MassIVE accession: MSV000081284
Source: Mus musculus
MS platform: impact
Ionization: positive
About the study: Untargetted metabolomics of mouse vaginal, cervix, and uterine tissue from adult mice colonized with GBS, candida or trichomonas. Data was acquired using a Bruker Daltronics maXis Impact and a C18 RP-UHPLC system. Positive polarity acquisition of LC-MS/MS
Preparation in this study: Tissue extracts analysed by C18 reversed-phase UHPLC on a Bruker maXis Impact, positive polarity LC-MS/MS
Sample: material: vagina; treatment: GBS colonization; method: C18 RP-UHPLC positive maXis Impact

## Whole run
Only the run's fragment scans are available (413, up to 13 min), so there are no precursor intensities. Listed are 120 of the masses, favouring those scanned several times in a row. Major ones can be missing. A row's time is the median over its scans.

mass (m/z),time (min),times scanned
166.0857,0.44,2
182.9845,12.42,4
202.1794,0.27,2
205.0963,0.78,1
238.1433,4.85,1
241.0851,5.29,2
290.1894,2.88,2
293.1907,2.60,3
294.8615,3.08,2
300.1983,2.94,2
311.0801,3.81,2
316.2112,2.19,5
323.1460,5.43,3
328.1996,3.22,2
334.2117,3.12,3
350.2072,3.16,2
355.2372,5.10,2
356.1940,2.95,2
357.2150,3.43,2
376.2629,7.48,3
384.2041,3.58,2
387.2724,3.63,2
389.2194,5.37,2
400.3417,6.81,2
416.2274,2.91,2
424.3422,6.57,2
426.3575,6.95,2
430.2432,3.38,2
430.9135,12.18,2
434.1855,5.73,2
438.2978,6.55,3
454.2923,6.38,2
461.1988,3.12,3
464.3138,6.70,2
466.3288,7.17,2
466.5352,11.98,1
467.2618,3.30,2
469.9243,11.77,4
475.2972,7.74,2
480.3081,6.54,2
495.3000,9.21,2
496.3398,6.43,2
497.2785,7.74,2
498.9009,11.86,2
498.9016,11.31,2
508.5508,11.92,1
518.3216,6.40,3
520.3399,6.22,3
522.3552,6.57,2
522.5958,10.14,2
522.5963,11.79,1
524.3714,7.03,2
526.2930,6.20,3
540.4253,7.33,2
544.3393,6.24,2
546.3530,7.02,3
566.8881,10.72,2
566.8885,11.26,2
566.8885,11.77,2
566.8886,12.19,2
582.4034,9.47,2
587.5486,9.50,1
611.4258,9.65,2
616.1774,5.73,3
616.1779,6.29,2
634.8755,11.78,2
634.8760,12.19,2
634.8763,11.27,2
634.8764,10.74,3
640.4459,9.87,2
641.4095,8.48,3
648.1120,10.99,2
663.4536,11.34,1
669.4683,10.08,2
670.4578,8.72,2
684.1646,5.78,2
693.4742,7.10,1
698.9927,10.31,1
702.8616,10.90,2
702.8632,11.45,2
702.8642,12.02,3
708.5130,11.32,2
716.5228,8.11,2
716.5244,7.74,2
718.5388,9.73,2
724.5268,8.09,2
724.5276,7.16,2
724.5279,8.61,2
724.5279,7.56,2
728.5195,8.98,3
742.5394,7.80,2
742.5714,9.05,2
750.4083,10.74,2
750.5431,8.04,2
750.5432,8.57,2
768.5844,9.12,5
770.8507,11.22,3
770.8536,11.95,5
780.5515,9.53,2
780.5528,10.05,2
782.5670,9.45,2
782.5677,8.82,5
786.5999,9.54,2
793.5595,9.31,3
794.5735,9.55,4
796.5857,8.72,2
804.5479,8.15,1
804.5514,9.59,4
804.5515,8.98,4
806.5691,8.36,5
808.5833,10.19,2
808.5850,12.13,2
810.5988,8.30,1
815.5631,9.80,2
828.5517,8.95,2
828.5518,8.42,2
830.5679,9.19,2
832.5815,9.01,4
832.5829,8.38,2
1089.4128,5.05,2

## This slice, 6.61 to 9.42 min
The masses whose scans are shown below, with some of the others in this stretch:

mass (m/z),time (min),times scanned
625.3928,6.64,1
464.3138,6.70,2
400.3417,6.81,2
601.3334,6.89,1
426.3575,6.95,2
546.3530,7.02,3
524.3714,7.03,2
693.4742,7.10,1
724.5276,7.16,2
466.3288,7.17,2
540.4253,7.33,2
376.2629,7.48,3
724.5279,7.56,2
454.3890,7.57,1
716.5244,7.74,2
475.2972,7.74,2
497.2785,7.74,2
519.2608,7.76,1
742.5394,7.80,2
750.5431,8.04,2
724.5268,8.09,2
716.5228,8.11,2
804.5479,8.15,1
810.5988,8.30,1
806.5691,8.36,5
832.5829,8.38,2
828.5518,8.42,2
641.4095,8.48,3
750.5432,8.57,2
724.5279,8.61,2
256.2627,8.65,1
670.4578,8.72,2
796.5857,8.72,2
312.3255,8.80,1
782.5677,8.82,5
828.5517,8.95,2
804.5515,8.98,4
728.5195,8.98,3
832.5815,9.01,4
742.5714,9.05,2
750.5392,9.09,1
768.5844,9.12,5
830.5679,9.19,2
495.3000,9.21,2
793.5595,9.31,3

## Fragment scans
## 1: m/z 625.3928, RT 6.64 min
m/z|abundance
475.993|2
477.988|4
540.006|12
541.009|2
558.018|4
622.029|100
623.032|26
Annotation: Best ion formula, uncertain: C34H57O10+. This spectrum alone may not be enough to confirm it. Some main peaks are unassigned, so the spectrum may be mixed.

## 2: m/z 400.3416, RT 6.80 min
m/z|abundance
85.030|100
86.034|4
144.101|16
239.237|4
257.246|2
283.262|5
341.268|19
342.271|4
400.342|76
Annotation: The ion is C23H46NO4+. This scan alone may not settle the call.

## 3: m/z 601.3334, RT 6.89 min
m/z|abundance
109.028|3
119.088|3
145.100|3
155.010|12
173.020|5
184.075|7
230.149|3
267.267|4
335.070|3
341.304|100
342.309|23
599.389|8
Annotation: Likely the lipid LPI 18:0 (C27H53O12P, [M+H]+). This scan alone may not settle the call. (p = 0.75).
Peak formulas, by exact mass:
m/z 341.304 C21H41O3+
m/z 155.010 C3H8O5P+

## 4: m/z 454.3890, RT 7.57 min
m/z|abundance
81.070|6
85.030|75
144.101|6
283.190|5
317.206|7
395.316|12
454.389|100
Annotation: The ion is C27H52NO4+. This scan alone may not settle the call.

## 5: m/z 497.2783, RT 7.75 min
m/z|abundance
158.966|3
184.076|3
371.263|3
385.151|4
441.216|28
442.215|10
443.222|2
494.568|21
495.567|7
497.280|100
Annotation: Best ion formula, uncertain: C24H41N4O5S+. This scan alone may not settle the call.

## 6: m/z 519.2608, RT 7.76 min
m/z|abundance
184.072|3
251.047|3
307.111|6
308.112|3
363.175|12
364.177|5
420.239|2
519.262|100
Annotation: [M+Na]+ of C24H40N4O5S; best candidate, uncertain: Cc1c(C)c(S(=O)(=O)NC(N)=NCCCC(N)C(=O)OC(C)(C)C)c(C)c2c1OC(C)(C)CC2. Another ion of the same compound would help confirm this. (p = 0.58).
Peak formulas, by exact mass:
m/z 519.262 C24H40N4NaO5S+ (precursor)
m/z 307.111 C15H19N2O3S+

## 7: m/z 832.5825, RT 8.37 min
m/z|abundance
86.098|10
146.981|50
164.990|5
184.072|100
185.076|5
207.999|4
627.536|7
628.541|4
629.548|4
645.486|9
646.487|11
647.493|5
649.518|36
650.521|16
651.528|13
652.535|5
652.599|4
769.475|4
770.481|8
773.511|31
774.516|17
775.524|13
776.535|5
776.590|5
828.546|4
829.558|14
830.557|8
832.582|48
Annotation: Best ion formula, uncertain: C46H84NNaO8P+. (p = 0.61). Class: Glycerophospholipids.
Peak formulas, by exact mass:
m/z 832.582 C46H84NNaO8P+ (precursor)
m/z 776.590 C44H84NNaO6P+ (C2O2 lost)
m/z 775.524 C43H77NaO8P+ (C3H7N lost)
m/z 774.516 C43H76NaO8P+•
m/z 773.511 C43H75NaO8P+ (C3H9N lost)
m/z 627.536 C41H71O4+
m/z 207.999 C3H8NNaO6P+
m/z 146.981 C2H5NaO4P+

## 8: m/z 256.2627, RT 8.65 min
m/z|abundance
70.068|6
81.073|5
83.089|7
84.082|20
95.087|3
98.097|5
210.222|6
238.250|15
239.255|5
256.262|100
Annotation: The ion is C16H34NO+. This scan alone may not settle the call.

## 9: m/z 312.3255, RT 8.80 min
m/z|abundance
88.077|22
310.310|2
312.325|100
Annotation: The ion is C20H42NO+. This scan alone may not settle the call.

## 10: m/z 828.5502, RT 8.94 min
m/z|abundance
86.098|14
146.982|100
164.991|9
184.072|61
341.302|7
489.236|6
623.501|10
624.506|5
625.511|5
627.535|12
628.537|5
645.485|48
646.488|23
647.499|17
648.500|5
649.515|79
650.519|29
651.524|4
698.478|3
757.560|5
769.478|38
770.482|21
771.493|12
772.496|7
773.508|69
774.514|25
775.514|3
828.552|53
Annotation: Best ion formula, uncertain: C46H80NNaO8P+. (p = 0.53).
Peak formulas, by exact mass:
m/z 828.552 C46H80NNaO8P+ (precursor)
m/z 771.493 C43H73NaO8P+ (C3H7N lost)
m/z 770.482 C43H72NaO8P+•
m/z 769.478 C43H71NaO8P+ (C3H9N lost)
m/z 489.236 C25H39NaO6P+
m/z 146.982 C2H5NaO4P+

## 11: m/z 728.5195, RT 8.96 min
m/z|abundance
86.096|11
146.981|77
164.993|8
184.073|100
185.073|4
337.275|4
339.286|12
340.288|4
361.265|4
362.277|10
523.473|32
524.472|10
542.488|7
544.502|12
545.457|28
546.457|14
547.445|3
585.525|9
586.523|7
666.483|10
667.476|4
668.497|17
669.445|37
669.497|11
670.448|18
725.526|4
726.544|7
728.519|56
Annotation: Best ion formula, uncertain: C38H76NNaO8P+. (p = 0.75).
Peak formulas, by exact mass:
m/z 728.519 C38H76NNaO8P+ (precursor)
m/z 669.445 C35H67NaO8P+ (C3H9N lost)
m/z 668.497 C36H72NNaO6P+ (C2H4O2 lost)
m/z 523.473 C33H63O4+
m/z 339.286 C19H40NaO3+
m/z 164.993 C2H7NaO5P+
m/z 146.981 C2H5NaO4P+
m/z 86.096 C5H12N+

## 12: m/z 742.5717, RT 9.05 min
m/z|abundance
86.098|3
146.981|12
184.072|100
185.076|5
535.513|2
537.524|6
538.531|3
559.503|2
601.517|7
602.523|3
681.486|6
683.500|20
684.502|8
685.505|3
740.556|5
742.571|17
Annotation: Likely the lipid PC O-34:3 (C42H80NO7P, [M+H]+). (p = 0.77).
Peak formulas, by exact mass:
m/z 742.571 C42H81NO7P+ (precursor)
m/z 683.500 C39H72O7P+ (C3H9N lost)
m/z 601.517 C39H69O4+
m/z 537.524 C35H69O3+

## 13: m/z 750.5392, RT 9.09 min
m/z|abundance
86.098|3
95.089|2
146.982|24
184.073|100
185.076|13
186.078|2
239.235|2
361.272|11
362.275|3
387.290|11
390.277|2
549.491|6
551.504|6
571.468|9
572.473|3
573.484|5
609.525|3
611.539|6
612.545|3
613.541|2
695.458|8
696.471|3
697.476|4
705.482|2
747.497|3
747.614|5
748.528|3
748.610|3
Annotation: Ion C43H77NO7P+, likely [M+H]+ of C43H76NO7P; structure open. (p = 0.87). Class: Glycerophospholipids.
Peak formulas, by exact mass:
m/z 611.539 C41H71O3+
m/z 551.504 C35H67O4+
m/z 387.290 C25H39O3+
m/z 361.272 C23H37O3+

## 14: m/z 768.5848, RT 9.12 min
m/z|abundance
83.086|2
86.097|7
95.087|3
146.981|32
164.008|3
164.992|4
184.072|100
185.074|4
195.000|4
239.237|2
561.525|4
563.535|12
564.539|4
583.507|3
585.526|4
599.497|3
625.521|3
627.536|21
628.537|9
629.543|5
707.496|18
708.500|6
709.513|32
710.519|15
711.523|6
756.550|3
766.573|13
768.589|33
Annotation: Best ion formula, uncertain: C44H83NO7P+. This scan alone may not settle the call. (p = 0.70).
Peak formulas, by exact mass:
m/z 768.589 C44H83NO7P+ (precursor)
m/z 709.513 C41H74O7P+ (C3H9N lost)
m/z 627.536 C41H71O4+
m/z 585.526 C39H69O3+
m/z 561.525 C37H69O3+
m/z 86.097 C5H12N+

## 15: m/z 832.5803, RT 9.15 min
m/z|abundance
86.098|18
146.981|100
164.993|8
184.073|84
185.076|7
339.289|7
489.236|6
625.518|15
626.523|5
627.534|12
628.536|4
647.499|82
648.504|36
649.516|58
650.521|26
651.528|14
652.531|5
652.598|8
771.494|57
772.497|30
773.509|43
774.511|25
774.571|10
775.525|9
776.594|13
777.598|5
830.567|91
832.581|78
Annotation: Best ion formula, uncertain: C48H83NO8P+. This scan alone may not settle the call. (p = 0.85).
Peak formulas, by exact mass:
m/z 832.581 C48H83NO8P+ (precursor)
m/z 776.594 C46H83NO6P+ (C2O2 lost)
m/z 775.525 C45H76O8P+ (C3H7N lost)
m/z 773.509 C45H74O8P+ (C3H9N lost)
m/z 647.499 C36H72O7P+
m/z 627.534 C41H71O4+
m/z 339.289 C21H39O3+

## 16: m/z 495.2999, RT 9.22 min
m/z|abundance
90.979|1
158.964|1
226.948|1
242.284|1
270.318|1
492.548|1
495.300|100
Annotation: The ion is C29H45NaO3P+. Another ion of the same compound would help confirm this.

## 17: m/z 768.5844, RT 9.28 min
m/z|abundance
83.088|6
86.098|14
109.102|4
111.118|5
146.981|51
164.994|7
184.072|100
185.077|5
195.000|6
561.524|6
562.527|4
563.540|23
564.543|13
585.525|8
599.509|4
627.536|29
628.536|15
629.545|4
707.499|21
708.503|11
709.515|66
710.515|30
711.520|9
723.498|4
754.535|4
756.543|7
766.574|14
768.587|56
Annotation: Precursor loses C3H9N to 709.515. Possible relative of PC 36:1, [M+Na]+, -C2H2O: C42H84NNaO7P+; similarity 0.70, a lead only.

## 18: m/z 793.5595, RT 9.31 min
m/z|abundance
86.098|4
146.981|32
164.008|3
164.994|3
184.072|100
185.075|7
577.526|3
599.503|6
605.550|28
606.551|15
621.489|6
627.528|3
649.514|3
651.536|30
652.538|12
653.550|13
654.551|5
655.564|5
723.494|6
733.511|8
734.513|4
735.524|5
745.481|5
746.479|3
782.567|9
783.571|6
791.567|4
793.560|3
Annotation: Best ion formula, uncertain: C45H79NO8P+. The selected precursor is its M+1 isotope peak. (p = 0.59)

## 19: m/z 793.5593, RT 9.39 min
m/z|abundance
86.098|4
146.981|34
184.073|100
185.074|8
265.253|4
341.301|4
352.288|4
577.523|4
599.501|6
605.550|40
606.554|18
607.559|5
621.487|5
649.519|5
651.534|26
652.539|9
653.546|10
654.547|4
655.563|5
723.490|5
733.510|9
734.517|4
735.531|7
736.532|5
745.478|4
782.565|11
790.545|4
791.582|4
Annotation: Best ion formula, uncertain: C45H79NO8P+. The selected precursor is its M+1 isotope peak. (p = 0.87)

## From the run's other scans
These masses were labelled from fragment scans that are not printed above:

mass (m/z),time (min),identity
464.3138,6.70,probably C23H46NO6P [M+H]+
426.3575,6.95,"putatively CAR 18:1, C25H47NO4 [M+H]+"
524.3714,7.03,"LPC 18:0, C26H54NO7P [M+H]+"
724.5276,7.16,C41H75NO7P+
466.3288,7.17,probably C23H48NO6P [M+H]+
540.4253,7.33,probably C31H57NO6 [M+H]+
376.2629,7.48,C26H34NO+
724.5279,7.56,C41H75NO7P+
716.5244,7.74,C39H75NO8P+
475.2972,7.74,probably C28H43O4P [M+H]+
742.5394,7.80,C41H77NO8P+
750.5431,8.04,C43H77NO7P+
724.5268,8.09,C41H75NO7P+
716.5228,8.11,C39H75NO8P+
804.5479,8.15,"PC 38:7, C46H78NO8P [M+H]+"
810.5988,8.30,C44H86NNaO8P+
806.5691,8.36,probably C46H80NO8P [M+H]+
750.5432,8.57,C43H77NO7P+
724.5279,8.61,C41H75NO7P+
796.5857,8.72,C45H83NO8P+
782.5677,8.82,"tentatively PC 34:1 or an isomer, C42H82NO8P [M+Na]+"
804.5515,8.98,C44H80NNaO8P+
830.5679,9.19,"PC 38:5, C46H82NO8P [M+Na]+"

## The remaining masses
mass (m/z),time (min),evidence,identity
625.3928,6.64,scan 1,tentatively C34H57O10+ (the spectrum may be mixed)
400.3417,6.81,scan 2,probably C23H46NO4+
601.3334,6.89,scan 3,"likely LPI 18:0, C27H53O12P [M+H]+"
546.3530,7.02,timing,probably [M+Na]+ of the molecule that gives 524.3714 (LPC 18:0)
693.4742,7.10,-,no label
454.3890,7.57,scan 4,probably C27H52NO4+
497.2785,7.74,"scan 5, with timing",probably [M+H]+ of the molecule that gives 519.2608 (C24H40N4O5S)
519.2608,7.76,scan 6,"tentatively Cc1c(C)c(S(=O)(=O)NC(N)=NCCCC(N)C(=O)OC(C)(C)C)c(C)c2c1OC(C)(C)CC2, C24H40N4O5S [M+Na]+"
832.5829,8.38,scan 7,tentatively C46H84NNaO8P+
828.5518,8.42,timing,probably [M+Na]+ of the molecule that gives 806.5691 (C46H80NO8P)
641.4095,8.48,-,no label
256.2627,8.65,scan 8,probably C16H34NO+
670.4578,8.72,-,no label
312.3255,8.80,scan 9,probably C20H42NO+
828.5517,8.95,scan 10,tentatively C46H80NNaO8P+
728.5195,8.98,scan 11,tentatively C38H76NNaO8P+
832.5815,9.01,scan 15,tentatively C48H83NO8P+
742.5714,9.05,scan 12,"likely PC O-34:3, C42H80NO7P [M+H]+"
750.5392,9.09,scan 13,probably C43H76NO7P [M+H]+
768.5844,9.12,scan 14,tentatively C44H83NO7P+
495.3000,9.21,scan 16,probably C29H45NaO3P+
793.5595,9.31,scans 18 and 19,perhaps an isotope peak of C45H79NO8P+

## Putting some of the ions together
- At 7.03 min, 2 masses probably come from one molecule, LPC 18:0 (C26H54NO7P): 524.3714 [M+H]+ and 546.3530 [M+Na]+.
- At 7.76 min, 2 masses probably come from one molecule, tentatively Cc1c(C)c(S(=O)(=O)NC(N)=NCCCC(N)C(=O)OC(C)(C)C)c(C)c2c1OC(C)(C)CC2 (C24H40N4O5S): 519.2608 [M+Na]+ and 497.2785 [M+H]+.
- At 8.36 min, 2 masses probably come from one molecule, C46H80NO8P: 806.5691 [M+H]+ and 828.5518 [M+Na]+.